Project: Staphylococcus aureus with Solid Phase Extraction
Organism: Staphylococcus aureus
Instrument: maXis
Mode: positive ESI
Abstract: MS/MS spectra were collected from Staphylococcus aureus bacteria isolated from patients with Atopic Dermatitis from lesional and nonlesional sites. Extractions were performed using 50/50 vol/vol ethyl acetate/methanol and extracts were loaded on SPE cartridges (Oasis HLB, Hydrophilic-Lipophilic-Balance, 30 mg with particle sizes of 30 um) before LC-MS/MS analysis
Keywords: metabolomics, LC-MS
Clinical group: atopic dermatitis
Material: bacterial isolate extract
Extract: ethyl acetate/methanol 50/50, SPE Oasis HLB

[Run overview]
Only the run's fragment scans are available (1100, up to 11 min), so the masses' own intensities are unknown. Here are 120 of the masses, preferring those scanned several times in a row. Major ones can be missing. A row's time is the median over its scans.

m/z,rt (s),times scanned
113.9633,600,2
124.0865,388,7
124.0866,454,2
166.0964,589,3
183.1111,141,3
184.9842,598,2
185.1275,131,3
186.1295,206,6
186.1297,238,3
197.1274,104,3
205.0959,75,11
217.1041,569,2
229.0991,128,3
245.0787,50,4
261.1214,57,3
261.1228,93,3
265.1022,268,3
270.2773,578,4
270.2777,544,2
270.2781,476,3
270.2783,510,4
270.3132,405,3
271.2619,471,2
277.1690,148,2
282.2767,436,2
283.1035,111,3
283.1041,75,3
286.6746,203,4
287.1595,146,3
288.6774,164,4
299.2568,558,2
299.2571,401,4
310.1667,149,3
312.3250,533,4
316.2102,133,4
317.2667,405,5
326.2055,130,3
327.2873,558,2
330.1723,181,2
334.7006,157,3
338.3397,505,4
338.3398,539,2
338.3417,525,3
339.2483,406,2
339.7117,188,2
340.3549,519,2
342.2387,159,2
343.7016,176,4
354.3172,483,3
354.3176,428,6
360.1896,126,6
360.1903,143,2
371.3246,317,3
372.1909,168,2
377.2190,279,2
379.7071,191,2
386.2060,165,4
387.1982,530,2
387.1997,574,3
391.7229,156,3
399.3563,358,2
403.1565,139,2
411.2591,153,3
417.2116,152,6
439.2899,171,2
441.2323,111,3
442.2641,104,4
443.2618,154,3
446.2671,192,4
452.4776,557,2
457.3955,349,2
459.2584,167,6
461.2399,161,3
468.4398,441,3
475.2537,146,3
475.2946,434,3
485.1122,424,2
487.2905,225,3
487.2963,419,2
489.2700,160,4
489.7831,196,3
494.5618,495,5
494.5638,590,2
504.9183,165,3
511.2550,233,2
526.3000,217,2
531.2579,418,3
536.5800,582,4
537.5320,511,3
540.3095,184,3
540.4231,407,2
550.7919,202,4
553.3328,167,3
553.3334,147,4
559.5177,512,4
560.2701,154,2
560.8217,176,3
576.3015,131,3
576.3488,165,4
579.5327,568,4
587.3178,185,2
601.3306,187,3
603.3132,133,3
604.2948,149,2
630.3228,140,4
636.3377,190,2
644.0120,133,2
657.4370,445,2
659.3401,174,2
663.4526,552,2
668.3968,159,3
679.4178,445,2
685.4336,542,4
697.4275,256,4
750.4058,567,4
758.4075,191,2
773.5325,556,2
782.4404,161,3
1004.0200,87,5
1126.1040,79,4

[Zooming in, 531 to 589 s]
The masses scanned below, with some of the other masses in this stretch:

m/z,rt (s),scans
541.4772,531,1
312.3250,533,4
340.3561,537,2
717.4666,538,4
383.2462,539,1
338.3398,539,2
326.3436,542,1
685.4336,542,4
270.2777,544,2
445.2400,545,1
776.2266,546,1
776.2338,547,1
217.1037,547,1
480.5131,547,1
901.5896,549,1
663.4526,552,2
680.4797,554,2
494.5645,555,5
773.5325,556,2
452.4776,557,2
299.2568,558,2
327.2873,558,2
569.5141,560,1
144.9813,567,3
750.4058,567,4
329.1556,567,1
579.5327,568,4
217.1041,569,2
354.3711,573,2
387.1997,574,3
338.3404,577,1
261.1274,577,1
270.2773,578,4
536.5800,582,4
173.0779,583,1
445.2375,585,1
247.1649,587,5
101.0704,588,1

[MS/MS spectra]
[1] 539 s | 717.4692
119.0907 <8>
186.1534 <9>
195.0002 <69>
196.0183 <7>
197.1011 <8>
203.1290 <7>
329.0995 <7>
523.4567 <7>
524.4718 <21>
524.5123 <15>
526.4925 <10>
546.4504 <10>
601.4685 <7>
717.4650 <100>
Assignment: Best ion formula, uncertain: C36H71NaO10P+.
Annotated peaks: m/z 197.1011 C7H17O6+; m/z 203.1290 C10H19O4+; m/z 717.4650 C36H71NaO10P+ (precursor)

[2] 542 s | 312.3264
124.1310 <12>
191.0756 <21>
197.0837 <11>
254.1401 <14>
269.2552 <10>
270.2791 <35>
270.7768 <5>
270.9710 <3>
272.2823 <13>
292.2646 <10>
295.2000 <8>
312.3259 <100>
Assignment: Best ion formula, uncertain: C20H42NO+. A better scan would help confirm this.

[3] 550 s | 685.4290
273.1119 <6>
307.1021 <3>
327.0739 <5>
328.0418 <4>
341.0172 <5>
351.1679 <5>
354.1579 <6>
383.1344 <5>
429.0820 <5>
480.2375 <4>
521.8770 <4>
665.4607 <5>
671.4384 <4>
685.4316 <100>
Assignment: Best ion formula, uncertain: C42H63NaO4P+. This ion alone may not settle the call.

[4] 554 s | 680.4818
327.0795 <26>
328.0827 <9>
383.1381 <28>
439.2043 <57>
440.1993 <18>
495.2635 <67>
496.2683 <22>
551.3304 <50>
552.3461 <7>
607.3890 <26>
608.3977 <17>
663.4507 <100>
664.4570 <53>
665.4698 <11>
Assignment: [M+NH4]+ of C42H63O4P, probably Tris(2,4-di-tert-butylphenyl)phosphate, CC(C)(C)c1ccc(OP(=O)(Oc2ccc(C(C)(C)C)cc2C(C)(C)C)Oc2ccc(C(C)(C)C)cc2C(C)(C)C)c(C(C)(C)C)c1. Class: Organic phosphoric acids and derivatives.
Chance of each structure for C42H63O4P [M+NH4]+: 0.75 Tris(2,4-di-tert-butylphenyl)phosphate, CC(C)(C)c1ccc(OP(=O)(Oc2ccc(C(C)(C)C)cc2C(C)(C)C)Oc2ccc(C(C)(C)C)cc2C(C)(C)C)c(C(C)(C)C)c1; 0.25 none of these
Annotated peaks: m/z 383.1381 C22H24O4P+; m/z 439.2043 C26H32O4P+; m/z 440.1993 C25H31NO4P+; m/z 495.2635 C30H40O4P+; m/z 551.3304 C34H48O4P+; m/z 607.3890 C38H56O4P+ (loss of C4H11N); m/z 663.4507 C42H64O4P+ (loss of NH3)

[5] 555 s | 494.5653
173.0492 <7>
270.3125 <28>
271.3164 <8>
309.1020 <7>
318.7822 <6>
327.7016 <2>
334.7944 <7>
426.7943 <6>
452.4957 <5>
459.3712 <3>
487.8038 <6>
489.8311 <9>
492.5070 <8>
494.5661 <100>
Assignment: Best ion formula, uncertain: C34H72N+.

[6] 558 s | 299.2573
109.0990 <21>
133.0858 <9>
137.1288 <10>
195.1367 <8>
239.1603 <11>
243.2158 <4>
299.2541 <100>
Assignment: Best ion formula, uncertain: C18H35O3+.

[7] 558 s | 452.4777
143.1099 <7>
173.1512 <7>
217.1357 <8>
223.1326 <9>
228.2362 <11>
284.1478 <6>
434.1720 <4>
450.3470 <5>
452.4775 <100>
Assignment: Best ion formula, uncertain: C30H62NO+. A better scan would help confirm this.

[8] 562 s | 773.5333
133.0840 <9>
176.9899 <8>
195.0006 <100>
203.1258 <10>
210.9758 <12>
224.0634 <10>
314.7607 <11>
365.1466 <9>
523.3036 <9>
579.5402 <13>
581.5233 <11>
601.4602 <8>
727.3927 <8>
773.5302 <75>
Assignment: Best ion formula, uncertain: C40H79NaO10P+. A better scan would help confirm this.
Annotated peaks: m/z 203.1258 C10H19O4+; m/z 773.5302 C40H79NaO10P+ (precursor)

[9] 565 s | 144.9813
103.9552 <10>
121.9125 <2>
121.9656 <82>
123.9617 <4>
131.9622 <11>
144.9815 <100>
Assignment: Likely inorganic or metal-containing ion.

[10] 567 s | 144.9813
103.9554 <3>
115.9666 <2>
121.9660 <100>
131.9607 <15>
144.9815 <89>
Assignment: Likely inorganic or metal-containing ion.

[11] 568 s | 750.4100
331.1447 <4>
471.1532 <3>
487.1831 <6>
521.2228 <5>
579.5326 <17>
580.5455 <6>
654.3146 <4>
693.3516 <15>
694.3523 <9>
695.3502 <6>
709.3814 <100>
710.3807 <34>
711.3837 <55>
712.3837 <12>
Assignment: Formula candidates: C50H56NO5+ 0.11.

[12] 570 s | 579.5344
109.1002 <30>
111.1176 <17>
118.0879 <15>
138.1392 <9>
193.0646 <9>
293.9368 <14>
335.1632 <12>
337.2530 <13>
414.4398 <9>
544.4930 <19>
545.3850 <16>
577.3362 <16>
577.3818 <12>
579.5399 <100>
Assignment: Neutral losses: H2O + NH3 to 544.4930. By mass alone: 111.1176 C8H15+.

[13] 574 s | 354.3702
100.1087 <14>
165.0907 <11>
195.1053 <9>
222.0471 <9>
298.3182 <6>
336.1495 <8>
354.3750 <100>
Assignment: Best ion formula, uncertain: C23H48NO+. A better scan would help confirm this.

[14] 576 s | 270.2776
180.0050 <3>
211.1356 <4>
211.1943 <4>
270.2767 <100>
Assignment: Best ion formula, uncertain: C17H36NO+. A better scan would help confirm this.

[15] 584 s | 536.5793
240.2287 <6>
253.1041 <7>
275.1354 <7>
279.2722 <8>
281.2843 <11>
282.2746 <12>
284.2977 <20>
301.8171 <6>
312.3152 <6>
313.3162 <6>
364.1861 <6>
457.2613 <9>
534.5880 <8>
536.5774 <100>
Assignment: Best ion formula, uncertain: C36H74NO+. This spectrum alone may not be enough to confirm it.

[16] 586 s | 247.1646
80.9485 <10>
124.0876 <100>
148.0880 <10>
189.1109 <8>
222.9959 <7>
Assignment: Best ion formula, uncertain: C12H19N6+. A better scan would help confirm this.
Annotated peaks: m/z 124.0876 C6H10N3+; m/z 148.0880 C8H10N3+ (loss of C4H9N3); m/z 189.1109 C10H13N4+ (loss of C2H6N2)

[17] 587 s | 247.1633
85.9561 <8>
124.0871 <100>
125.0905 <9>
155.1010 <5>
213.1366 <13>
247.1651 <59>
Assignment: Best ion formula, uncertain: C12H19N6+. A better scan would help confirm this.
Annotated peaks: m/z 124.0871 C6H10N3+; m/z 247.1651 C12H19N6+ (precursor)

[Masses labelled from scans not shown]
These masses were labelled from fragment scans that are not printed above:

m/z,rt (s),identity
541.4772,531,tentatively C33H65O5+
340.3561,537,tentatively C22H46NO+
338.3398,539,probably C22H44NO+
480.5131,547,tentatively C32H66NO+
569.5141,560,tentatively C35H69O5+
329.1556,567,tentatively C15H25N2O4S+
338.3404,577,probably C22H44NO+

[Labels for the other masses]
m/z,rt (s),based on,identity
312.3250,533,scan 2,tentatively C20H42NO+
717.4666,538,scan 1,tentatively C36H71NaO10P+
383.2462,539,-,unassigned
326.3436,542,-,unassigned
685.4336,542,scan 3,tentatively C42H63NaO4P+
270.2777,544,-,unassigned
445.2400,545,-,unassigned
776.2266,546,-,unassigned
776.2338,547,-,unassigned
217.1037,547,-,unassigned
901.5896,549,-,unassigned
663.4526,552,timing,"probably [M+H]+ of the molecule that gives 680.4797 (likely Tris(2,4-di-tert-butylphenyl)phosphate), usually a lab contaminant"
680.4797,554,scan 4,"likely Tris(2,4-di-tert-butylphenyl)phosphate, C42H63O4P [M+NH4]+, usually a lab contaminant"
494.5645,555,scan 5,tentatively C34H72N+
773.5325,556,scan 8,tentatively C40H79NaO10P+
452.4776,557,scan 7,tentatively C30H62NO+
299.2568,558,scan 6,tentatively C18H35O3+
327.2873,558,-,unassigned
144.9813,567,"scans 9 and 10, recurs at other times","probably an inorganic or metal-containing ion (perhaps background, or a peak's tail)"
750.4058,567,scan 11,unassigned
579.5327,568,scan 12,unassigned
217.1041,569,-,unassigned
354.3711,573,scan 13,tentatively C23H48NO+
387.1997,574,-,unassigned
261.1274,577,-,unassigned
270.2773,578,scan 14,tentatively C17H36NO+
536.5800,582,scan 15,tentatively C36H74NO+
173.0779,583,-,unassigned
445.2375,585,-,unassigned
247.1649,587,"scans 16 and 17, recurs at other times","tentatively C12H19N6+ (perhaps background, or a peak's tail)"
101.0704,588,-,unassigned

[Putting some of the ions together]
- At 554 s, 2 masses probably come from one molecule, likely Tris(2,4-di-tert-butylphenyl)phosphate (C42H63O4P), usually a lab contaminant: 680.4797 [M+NH4]+ and 663.4526 [M+H]+.